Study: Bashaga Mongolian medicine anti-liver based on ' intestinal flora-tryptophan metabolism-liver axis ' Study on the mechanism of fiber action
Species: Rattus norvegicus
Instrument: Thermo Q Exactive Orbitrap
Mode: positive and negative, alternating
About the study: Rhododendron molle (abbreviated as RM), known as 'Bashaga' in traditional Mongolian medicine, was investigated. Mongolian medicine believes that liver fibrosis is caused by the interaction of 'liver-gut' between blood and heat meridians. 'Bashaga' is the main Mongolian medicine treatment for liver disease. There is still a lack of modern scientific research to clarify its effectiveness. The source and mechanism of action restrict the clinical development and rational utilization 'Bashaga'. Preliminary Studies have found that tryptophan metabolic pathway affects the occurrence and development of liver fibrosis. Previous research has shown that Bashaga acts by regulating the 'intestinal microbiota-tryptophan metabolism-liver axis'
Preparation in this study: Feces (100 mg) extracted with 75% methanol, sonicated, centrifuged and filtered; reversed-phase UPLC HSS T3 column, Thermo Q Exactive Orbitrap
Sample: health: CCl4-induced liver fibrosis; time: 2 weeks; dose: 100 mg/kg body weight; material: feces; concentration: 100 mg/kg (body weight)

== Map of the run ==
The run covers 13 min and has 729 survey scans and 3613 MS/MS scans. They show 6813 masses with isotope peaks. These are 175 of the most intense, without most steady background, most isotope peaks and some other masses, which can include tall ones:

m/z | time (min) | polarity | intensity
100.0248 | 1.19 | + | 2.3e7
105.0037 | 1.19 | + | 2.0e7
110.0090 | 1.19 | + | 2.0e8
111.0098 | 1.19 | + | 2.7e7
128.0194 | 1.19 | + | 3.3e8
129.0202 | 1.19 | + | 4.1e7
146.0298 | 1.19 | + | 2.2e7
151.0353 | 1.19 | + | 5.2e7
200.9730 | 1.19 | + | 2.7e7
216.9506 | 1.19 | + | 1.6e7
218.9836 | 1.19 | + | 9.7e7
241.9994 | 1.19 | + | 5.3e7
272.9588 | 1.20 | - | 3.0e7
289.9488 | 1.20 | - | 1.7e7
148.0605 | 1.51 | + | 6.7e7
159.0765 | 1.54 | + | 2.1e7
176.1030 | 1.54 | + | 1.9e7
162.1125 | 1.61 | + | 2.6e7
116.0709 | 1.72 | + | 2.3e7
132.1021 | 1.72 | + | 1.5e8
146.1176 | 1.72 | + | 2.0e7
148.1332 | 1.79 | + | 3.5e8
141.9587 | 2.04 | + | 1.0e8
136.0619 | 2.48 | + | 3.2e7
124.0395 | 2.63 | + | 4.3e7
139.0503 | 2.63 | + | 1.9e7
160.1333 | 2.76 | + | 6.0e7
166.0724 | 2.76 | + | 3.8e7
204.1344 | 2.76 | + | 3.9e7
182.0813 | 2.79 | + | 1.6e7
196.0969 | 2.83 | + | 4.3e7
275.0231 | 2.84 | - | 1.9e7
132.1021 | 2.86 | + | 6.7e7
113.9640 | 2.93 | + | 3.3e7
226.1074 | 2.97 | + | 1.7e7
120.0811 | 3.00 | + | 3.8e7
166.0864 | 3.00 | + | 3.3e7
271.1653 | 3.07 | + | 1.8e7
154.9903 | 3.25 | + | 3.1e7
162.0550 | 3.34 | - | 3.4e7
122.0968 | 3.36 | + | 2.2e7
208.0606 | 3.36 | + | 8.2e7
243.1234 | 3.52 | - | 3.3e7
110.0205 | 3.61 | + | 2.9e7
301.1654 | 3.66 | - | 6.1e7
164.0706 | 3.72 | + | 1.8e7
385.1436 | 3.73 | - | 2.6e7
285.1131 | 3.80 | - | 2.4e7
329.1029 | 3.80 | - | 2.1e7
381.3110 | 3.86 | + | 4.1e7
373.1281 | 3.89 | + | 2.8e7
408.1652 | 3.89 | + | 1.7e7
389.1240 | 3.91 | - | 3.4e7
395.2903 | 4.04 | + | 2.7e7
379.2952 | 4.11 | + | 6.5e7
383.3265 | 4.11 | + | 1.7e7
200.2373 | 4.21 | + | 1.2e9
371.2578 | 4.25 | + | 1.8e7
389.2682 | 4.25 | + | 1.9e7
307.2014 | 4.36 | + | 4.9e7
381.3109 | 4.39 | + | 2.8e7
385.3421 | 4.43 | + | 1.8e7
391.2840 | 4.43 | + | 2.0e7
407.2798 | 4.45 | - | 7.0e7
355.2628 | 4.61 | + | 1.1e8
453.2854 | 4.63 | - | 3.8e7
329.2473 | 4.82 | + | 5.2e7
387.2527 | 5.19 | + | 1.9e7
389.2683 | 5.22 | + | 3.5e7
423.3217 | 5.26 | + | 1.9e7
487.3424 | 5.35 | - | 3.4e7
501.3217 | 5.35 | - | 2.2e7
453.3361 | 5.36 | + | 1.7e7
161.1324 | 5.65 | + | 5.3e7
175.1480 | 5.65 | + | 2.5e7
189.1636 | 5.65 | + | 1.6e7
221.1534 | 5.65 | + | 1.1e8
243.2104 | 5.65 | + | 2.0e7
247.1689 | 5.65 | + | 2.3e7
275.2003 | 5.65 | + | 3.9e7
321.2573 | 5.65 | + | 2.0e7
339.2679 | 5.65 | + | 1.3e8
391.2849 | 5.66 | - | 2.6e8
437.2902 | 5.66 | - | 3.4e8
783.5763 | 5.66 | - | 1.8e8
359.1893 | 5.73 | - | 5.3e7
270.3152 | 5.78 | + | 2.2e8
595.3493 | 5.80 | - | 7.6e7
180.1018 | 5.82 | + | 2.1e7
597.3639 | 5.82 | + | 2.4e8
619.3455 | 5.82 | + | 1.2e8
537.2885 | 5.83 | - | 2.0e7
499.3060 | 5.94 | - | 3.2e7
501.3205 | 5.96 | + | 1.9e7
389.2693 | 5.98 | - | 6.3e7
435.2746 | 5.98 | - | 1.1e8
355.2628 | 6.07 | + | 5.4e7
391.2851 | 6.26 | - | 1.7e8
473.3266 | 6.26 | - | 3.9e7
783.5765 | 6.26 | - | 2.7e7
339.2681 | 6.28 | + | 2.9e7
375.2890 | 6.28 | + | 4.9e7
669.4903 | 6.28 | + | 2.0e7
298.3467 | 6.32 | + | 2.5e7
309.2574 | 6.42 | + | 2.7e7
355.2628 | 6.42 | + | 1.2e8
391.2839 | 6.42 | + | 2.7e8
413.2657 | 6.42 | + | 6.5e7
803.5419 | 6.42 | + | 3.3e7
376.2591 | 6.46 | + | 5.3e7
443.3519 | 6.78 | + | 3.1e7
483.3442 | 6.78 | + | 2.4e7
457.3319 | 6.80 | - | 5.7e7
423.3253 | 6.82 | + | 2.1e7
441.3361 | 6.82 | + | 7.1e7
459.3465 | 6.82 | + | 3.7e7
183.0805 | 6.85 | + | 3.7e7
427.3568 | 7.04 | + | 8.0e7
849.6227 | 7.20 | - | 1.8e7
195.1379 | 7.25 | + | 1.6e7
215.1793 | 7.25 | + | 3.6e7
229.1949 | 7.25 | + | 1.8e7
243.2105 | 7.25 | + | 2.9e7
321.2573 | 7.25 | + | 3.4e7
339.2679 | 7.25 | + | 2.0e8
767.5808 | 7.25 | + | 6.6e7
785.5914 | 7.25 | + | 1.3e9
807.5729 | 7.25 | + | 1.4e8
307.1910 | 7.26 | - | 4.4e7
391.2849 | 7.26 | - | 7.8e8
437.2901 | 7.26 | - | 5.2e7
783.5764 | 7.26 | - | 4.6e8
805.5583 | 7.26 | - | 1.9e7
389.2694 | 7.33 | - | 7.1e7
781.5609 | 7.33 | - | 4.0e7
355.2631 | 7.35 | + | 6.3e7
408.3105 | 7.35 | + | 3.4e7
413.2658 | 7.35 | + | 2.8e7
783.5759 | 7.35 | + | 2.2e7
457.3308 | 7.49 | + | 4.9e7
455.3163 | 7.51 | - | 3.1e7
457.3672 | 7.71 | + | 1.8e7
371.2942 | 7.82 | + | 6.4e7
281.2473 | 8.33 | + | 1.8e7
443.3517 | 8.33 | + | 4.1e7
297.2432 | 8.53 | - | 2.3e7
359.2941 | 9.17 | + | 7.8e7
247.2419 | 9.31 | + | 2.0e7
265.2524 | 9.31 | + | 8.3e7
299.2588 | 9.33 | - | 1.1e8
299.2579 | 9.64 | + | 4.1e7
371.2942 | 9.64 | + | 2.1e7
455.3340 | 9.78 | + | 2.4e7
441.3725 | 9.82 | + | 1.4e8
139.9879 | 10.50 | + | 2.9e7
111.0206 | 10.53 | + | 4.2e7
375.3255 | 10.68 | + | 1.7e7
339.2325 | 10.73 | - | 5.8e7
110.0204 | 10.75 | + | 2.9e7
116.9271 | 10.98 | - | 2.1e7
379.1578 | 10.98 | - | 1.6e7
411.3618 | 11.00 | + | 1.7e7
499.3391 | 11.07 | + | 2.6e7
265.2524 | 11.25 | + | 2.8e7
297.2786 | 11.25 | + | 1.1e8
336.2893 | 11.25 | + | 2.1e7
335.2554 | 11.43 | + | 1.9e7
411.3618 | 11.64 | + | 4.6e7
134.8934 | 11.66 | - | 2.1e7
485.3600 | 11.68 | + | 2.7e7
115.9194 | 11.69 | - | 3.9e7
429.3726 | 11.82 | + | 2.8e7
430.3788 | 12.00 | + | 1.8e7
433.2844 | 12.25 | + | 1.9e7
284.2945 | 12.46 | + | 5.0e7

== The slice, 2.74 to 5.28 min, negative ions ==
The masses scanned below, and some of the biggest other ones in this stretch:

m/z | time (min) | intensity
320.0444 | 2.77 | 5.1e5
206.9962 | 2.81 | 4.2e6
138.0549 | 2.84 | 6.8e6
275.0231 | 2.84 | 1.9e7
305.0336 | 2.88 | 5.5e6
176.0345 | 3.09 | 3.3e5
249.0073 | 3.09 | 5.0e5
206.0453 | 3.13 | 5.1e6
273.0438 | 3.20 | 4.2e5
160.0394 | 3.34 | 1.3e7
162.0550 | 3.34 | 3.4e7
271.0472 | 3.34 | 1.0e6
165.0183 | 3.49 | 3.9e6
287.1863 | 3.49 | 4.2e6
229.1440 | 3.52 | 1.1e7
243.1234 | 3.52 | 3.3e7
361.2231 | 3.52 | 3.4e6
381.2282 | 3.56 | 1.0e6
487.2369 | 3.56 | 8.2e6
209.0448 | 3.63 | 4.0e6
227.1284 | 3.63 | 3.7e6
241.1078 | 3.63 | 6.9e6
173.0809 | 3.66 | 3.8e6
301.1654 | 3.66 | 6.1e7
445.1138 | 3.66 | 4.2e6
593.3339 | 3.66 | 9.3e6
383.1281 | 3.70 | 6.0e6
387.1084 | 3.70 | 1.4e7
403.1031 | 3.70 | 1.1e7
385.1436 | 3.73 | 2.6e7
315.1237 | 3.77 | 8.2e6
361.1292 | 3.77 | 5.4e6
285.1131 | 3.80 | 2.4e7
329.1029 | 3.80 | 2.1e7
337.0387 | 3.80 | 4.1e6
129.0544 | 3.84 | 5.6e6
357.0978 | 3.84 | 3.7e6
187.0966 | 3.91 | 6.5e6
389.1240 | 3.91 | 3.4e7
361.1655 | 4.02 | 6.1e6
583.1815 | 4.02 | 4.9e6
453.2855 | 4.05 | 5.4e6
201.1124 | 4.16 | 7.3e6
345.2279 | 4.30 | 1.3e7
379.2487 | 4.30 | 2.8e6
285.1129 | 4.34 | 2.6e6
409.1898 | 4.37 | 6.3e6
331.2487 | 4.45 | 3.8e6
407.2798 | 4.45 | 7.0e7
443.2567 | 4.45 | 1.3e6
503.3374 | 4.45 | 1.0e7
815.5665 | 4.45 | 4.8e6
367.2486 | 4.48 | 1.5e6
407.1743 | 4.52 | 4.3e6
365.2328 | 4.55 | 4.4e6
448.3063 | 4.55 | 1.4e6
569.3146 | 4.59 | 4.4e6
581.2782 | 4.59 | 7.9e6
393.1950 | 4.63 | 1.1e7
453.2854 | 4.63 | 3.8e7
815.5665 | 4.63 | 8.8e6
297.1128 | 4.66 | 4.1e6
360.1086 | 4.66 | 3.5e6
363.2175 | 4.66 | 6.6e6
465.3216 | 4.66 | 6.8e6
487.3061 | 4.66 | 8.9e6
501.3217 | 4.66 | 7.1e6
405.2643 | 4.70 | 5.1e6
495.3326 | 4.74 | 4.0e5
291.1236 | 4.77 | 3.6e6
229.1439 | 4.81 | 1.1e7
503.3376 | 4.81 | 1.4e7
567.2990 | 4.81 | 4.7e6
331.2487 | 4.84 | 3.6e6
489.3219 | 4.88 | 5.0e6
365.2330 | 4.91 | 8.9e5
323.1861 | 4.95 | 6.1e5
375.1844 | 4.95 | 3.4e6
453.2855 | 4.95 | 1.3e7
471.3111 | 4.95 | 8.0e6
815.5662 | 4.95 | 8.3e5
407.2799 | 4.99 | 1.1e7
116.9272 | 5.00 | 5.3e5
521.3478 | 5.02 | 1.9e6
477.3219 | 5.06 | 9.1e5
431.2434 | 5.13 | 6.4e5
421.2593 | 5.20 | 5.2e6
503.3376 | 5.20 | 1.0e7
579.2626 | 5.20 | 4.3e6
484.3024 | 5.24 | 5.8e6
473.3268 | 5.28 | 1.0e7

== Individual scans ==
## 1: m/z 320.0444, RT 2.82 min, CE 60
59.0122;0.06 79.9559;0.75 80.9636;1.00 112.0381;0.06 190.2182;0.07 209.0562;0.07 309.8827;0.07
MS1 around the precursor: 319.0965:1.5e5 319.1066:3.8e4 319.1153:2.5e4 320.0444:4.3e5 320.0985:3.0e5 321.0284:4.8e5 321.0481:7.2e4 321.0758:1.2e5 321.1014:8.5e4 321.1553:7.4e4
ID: Reads as inorganic or metal-containing ion.

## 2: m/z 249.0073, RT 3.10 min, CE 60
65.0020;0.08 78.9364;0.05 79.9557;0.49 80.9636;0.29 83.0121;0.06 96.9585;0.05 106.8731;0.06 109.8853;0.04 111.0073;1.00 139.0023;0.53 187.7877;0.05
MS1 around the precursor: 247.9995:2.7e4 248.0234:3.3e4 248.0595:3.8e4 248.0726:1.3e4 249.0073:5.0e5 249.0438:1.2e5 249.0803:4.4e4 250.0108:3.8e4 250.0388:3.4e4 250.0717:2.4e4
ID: Ion C8H9O7S-, likely [M-H]- of C8H10O7S; structure open.

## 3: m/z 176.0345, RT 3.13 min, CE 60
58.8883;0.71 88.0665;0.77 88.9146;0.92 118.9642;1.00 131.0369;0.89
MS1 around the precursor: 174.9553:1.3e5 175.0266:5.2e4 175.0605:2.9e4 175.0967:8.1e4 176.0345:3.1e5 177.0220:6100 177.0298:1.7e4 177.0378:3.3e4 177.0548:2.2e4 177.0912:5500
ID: Reads as inorganic or metal-containing ion.

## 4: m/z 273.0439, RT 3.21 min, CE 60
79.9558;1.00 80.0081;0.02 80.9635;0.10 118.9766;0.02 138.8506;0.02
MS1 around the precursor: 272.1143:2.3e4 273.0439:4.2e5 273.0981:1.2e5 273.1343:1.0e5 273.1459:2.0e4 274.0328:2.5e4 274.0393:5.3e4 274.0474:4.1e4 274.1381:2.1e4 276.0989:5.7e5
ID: Reads as inorganic or metal-containing ion.

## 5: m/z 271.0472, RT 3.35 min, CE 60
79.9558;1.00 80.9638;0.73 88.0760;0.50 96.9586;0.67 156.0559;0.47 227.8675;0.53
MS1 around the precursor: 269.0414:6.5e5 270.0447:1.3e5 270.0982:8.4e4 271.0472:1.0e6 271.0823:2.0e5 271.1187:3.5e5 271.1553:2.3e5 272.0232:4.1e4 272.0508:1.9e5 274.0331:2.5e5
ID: Reads as inorganic or metal-containing ion.

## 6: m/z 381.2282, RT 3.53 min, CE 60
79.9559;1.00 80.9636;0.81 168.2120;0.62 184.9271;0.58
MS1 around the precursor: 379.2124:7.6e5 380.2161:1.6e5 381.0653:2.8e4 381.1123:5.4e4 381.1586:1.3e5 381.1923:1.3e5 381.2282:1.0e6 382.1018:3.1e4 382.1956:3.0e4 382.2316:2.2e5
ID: Tentative composition C21H33O6-. Some main peaks are unassigned, so the spectrum may be mixed.

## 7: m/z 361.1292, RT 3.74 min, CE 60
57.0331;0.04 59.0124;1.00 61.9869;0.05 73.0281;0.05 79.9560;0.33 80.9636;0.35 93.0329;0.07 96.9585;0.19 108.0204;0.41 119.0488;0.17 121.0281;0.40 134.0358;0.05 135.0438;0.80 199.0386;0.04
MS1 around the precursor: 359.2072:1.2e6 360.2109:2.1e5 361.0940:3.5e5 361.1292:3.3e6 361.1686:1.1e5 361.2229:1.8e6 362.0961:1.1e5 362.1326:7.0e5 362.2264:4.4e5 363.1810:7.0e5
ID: Tentative composition C19H21O7-. This ion alone may not settle the call. Some main peaks are unassigned, so the spectrum may be mixed.

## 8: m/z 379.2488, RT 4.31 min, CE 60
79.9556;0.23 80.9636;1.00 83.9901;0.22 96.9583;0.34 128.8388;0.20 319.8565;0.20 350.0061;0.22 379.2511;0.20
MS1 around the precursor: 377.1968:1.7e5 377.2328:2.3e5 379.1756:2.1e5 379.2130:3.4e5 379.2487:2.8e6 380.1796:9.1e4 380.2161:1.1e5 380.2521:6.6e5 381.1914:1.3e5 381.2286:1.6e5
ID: Tentative composition C22H35O5-. Some main peaks are unassigned, so the spectrum may be mixed.

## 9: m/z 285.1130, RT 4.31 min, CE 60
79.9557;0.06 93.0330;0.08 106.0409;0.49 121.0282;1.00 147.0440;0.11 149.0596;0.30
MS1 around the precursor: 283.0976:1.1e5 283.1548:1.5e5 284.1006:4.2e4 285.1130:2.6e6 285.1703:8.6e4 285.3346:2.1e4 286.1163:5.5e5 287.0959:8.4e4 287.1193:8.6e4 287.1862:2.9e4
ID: Tentative composition C17H17O4-.

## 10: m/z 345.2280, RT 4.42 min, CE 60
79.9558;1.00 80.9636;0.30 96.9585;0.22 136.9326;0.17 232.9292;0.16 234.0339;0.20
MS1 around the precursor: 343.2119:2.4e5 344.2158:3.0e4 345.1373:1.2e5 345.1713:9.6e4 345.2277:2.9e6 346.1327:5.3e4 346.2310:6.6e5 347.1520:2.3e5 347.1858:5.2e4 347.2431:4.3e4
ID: Tentative composition C18H33O6-. This scan alone may not settle the call. Some main peaks are unassigned, so the spectrum may be mixed.

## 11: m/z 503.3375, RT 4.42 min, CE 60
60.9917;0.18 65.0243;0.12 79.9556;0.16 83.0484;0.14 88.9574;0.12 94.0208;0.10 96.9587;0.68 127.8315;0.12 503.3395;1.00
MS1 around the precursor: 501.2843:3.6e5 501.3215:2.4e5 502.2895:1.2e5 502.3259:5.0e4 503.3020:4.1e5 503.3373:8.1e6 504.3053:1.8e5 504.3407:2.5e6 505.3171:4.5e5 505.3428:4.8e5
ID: Tentative composition C30H47O6-. Some main peaks are unassigned, so the spectrum may be mixed.

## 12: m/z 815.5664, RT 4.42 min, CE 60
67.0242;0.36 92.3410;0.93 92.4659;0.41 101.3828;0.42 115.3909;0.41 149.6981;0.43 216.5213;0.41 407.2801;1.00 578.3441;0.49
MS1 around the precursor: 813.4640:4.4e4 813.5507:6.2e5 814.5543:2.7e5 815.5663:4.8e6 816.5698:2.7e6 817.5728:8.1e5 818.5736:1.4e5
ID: Tentative composition C48H79O10-. This ion alone may not settle the call. Some main peaks are unassigned, so the spectrum may be mixed.

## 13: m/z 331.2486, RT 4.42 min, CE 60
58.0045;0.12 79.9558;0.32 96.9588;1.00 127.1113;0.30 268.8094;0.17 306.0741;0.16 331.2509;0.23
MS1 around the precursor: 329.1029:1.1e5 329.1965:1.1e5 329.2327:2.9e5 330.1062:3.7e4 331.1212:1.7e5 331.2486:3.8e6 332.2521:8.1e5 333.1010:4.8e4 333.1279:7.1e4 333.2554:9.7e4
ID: Tentative composition C18H35O5-. This scan alone may not settle the call. Some main peaks are unassigned, so the spectrum may be mixed.

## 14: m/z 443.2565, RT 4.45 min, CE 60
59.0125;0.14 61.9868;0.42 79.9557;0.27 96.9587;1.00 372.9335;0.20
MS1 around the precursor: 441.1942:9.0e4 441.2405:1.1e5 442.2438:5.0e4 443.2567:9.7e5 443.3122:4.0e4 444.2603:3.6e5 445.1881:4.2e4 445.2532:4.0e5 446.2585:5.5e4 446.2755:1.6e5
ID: Tentative composition C24H40ClO5-. This ion alone may not settle the call. Some main peaks are unassigned, so the spectrum may be mixed.

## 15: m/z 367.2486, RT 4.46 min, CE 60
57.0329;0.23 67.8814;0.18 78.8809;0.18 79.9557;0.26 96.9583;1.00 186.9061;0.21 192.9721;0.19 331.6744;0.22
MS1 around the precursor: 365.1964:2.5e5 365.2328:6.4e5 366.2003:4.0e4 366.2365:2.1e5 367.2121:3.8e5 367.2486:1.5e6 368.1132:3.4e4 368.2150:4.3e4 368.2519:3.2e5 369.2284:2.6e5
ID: Tentative composition C21H35O5-. Some main peaks are unassigned, so the spectrum may be mixed.

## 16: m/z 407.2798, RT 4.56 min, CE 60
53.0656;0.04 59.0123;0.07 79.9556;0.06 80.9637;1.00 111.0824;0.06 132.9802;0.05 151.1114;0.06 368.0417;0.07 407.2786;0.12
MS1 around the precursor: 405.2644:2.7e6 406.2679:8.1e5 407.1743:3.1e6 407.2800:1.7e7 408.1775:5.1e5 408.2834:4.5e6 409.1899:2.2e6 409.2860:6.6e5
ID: Appears at about the same time as scan 14, and together they fit one molecule, C24H40O5, as [M+Cl]- there and [M-H]- here. The ion is then C24H39O5-.

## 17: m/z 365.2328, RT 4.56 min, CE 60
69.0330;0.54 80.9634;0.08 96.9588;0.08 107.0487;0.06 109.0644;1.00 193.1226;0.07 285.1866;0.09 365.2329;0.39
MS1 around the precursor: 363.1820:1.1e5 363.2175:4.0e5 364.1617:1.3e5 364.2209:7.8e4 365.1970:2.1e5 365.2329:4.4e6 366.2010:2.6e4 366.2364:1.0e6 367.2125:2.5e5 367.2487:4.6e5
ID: Tentative composition C21H33O5-. This scan alone may not settle the call.

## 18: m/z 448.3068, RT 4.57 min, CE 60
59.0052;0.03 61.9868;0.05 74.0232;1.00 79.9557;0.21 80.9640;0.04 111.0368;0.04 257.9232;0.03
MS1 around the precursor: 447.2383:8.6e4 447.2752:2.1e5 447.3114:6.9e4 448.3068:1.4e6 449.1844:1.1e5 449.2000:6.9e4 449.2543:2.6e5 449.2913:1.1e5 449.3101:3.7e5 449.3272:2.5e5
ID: Tentative composition C26H42NO5-. This scan alone may not settle the call. Some main peaks are unassigned, so the spectrum may be mixed.

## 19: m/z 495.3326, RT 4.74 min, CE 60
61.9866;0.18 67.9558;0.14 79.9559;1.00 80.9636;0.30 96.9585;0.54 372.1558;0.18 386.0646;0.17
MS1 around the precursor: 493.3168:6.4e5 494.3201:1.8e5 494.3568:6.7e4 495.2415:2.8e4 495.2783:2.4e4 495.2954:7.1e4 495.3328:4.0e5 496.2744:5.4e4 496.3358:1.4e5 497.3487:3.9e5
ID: Tentative composition C28H47O7-. This ion alone may not settle the call. Some main peaks are unassigned, so the spectrum may be mixed.

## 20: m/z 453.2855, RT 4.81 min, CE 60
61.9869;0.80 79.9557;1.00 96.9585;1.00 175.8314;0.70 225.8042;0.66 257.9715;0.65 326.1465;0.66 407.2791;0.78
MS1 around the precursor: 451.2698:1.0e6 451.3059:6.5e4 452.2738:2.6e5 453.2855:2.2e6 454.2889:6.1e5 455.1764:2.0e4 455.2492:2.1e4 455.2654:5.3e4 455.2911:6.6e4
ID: Tentative composition C25H41O7-. Some main peaks are unassigned, so the spectrum may be mixed.

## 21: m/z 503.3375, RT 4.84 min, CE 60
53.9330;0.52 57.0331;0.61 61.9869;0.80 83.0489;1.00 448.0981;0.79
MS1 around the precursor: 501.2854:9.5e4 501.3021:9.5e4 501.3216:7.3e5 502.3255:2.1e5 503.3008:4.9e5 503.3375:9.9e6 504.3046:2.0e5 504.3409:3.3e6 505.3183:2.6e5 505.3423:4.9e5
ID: Tentative composition C30H47O6-. Some main peaks are unassigned, so the spectrum may be mixed.

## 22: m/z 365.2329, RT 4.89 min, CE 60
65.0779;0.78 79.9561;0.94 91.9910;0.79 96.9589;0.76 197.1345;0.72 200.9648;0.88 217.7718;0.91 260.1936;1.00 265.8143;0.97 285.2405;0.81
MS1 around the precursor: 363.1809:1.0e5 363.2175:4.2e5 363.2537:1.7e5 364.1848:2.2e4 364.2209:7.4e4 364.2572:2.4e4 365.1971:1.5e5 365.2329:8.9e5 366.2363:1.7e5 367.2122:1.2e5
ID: Tentative composition C21H33O5-. Some main peaks are unassigned, so the spectrum may be mixed.

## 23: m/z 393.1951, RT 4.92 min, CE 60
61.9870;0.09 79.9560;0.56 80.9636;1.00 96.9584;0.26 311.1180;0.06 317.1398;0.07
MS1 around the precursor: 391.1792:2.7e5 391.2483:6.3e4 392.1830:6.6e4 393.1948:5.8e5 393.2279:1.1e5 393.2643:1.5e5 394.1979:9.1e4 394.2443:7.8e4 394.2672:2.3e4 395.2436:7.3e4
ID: Tentative composition C18H33O7S-. This ion alone may not settle the call. Some main peaks are unassigned, so the spectrum may be mixed.

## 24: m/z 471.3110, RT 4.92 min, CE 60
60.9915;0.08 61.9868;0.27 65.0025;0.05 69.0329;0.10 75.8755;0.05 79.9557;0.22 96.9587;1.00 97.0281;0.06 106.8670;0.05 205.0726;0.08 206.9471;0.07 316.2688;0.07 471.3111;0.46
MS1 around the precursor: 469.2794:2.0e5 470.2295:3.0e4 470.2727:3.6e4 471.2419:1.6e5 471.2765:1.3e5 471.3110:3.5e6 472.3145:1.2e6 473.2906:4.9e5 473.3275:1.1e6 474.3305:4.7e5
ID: Tentative composition C29H43O5-. This ion alone may not settle the call. Some main peaks are unassigned, so the spectrum may be mixed.

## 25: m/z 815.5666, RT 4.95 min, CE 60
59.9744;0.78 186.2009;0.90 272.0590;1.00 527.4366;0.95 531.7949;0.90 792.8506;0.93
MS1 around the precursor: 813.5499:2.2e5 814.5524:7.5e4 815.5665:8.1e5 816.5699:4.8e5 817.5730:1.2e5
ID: The ion is C48H79O10-. This ion alone may not settle the call. Some main peaks are unassigned, so the spectrum may be mixed.

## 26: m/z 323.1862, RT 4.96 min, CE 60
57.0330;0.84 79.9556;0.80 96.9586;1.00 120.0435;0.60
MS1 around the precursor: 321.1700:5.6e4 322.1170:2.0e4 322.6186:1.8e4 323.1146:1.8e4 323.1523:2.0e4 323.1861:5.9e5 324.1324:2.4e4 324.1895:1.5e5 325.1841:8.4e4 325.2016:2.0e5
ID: Tentative composition C18H27O5-. Some main peaks are unassigned, so the spectrum may be mixed.

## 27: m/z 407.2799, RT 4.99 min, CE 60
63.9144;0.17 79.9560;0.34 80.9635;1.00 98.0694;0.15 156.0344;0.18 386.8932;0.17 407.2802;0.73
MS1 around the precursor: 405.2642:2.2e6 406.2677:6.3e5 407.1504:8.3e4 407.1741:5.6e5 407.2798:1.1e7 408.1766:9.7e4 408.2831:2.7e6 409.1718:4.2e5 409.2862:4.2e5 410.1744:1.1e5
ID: Tentative composition C24H39O5-. This scan alone may not settle the call. Some main peaks are unassigned, so the spectrum may be mixed.

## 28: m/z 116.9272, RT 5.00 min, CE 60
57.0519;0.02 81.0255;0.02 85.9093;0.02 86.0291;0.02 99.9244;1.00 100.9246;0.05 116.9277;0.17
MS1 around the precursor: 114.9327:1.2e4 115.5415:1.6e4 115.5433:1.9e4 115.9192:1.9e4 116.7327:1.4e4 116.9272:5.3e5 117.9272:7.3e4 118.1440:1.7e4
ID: Reads as inorganic or metal-containing ion.

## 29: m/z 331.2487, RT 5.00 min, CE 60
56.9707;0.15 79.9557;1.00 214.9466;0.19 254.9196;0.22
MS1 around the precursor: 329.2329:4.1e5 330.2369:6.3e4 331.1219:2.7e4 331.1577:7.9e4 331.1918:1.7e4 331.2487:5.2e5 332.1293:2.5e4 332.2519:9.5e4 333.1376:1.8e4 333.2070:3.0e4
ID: The ion is C18H35O5-. Some main peaks are unassigned, so the spectrum may be mixed.

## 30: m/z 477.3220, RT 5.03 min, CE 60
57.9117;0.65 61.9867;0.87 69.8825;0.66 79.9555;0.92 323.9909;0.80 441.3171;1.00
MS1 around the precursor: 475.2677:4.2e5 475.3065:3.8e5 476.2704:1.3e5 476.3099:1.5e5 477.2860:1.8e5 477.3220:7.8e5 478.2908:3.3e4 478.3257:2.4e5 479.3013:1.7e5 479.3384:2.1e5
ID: Tentative composition C28H45O6-. Some main peaks are unassigned, so the spectrum may be mixed.

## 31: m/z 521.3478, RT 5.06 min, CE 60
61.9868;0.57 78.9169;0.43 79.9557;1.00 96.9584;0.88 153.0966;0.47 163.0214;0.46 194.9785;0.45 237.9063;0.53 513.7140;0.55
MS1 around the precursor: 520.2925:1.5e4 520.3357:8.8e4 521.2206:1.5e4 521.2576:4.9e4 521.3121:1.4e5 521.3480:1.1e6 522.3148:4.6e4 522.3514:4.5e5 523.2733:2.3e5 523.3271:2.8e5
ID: Tentative composition C30H49O7-. This ion alone may not settle the call. Some main peaks are unassigned, so the spectrum may be mixed.

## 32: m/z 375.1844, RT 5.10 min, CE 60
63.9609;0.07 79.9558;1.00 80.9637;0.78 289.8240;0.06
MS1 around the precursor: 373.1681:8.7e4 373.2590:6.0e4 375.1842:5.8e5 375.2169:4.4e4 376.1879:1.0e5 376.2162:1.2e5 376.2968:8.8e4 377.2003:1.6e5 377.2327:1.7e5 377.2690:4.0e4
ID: Tentative composition C18H31O6S-. This scan alone may not settle the call. Some main peaks are unassigned, so the spectrum may be mixed.

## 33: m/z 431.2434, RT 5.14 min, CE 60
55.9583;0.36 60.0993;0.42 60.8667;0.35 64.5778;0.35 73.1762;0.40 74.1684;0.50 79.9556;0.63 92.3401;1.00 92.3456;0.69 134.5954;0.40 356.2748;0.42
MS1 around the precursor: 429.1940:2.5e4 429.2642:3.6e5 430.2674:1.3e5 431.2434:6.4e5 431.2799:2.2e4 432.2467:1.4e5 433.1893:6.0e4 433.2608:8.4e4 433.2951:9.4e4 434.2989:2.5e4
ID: Tentative composition C25H35O6-. This ion alone may not settle the call. Some main peaks are unassigned, so the spectrum may be mixed.

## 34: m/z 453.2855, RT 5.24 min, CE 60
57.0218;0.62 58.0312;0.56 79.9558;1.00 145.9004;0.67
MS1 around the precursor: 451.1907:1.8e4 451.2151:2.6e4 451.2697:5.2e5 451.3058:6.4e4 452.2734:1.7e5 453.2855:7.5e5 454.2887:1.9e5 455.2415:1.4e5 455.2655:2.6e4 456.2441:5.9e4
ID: Tentative composition C25H41O7-. Some main peaks are unassigned, so the spectrum may be mixed.

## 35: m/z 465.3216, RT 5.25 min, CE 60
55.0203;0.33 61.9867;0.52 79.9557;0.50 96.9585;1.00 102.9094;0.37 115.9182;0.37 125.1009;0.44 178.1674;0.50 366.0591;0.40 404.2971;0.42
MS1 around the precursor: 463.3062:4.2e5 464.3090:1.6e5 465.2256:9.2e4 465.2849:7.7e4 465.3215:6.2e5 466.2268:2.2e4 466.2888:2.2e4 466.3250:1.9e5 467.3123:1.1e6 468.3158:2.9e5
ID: Tentative composition C27H45O6-. This scan alone may not settle the call. Some main peaks are unassigned, so the spectrum may be mixed.

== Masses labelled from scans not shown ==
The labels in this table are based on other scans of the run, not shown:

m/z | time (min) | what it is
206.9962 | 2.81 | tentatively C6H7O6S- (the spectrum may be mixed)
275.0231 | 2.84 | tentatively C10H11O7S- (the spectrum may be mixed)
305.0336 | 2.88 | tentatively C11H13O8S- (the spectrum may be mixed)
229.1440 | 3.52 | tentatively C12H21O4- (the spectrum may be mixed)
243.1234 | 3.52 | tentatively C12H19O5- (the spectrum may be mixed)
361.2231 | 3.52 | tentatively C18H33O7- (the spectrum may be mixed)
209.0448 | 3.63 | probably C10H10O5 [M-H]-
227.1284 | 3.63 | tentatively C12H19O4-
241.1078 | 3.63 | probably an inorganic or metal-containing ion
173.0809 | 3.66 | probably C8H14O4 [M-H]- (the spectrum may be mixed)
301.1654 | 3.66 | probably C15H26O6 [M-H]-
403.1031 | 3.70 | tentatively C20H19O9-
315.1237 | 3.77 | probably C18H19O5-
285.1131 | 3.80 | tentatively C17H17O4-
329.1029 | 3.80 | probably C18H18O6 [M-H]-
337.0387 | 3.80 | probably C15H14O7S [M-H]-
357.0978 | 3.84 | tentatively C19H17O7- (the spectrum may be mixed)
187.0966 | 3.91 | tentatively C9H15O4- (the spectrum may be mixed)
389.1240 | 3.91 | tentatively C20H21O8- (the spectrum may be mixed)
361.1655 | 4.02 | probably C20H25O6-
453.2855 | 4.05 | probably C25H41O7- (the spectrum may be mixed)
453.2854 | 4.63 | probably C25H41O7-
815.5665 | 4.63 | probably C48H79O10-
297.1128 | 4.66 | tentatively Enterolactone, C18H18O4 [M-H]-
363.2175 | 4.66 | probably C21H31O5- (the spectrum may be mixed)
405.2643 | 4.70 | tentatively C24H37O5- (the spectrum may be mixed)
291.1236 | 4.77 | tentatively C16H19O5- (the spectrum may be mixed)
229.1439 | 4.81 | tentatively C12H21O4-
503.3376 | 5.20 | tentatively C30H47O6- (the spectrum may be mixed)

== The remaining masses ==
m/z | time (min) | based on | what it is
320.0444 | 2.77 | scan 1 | probably an inorganic or metal-containing ion
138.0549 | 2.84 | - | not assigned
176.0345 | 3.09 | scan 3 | probably an inorganic or metal-containing ion
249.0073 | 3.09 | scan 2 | probably C8H10O7S [M-H]-
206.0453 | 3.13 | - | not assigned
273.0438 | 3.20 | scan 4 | probably an inorganic or metal-containing ion
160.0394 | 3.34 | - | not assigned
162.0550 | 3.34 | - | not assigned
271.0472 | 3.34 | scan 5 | probably an inorganic or metal-containing ion
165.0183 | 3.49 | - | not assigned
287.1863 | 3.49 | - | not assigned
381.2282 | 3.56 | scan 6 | tentatively C21H33O6- (the spectrum may be mixed)
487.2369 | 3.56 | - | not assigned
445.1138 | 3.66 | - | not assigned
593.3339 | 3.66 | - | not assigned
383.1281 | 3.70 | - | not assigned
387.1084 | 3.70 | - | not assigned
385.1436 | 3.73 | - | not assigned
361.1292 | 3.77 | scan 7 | tentatively C19H21O7- (the spectrum may be mixed)
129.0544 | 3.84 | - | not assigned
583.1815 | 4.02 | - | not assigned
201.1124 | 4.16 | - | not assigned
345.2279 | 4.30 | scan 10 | tentatively C18H33O6- (the spectrum may be mixed)
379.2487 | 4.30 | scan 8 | tentatively C22H35O5- (the spectrum may be mixed)
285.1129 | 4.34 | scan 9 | tentatively C17H17O4-
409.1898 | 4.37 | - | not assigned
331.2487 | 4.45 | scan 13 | tentatively C18H35O5- (the spectrum may be mixed)
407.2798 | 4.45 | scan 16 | tentatively C24H39O5- (the spectrum may be mixed), which with 443.2567 and 815.5665 fits [M-H]- of C24H40O5
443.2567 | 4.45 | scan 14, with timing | probably [M+Cl]- of the molecule that gives 407.2798 (tentatively C24H40O5)
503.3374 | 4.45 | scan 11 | tentatively C30H47O6- (the spectrum may be mixed)
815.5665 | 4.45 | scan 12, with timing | probably [2M-H]- of the molecule that gives 407.2798 (tentatively C24H40O5)
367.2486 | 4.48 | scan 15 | tentatively C21H35O5- (the spectrum may be mixed)
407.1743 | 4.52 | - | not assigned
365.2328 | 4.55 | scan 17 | tentatively C21H33O5-
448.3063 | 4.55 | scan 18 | tentatively C26H42NO5- (the spectrum may be mixed)
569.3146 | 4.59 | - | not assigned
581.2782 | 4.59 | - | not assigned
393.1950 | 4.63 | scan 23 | tentatively C18H33O7S- (the spectrum may be mixed)
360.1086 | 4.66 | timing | probably [M+NO3]- of the molecule that gives 297.1128 (tentatively Enterolactone)
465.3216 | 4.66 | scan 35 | tentatively C27H45O6- (the spectrum may be mixed)
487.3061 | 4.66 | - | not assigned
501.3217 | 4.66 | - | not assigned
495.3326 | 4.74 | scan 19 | tentatively C28H47O7- (the spectrum may be mixed)
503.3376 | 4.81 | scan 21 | tentatively C30H47O6- (the spectrum may be mixed)
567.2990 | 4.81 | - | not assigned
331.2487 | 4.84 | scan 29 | probably C18H35O5- (the spectrum may be mixed)
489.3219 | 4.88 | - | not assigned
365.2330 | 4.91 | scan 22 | tentatively C21H33O5- (the spectrum may be mixed)
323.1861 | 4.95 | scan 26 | tentatively C18H27O5- (the spectrum may be mixed)
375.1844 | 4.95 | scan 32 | tentatively C18H31O6S- (the spectrum may be mixed)
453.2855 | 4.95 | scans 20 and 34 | tentatively C25H41O7- (the spectrum may be mixed)
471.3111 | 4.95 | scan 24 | tentatively C29H43O5- (the spectrum may be mixed)
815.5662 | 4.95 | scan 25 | probably C48H79O10- (the spectrum may be mixed)
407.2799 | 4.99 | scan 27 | tentatively C24H39O5- (the spectrum may be mixed)
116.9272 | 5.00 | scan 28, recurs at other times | probably an inorganic or metal-containing ion (perhaps background, or a peak's tail)
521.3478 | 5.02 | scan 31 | tentatively C30H49O7- (the spectrum may be mixed)
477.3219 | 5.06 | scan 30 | tentatively C28H45O6- (the spectrum may be mixed)
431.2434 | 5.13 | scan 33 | tentatively C25H35O6- (the spectrum may be mixed)
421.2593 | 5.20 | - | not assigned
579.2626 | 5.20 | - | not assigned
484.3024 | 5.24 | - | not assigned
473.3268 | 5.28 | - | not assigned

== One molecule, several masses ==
- At 4.45 min, 3 masses probably come from one molecule, C24H40O5: 407.2798 [M-H]-, 443.2567 [M+Cl]- and 815.5665 [2M-H]-.
- At 4.66 min, 2 masses probably come from one molecule, tentatively Enterolactone (C18H18O4): 297.1128 [M-H]- and 360.1086 [M+NO3]-.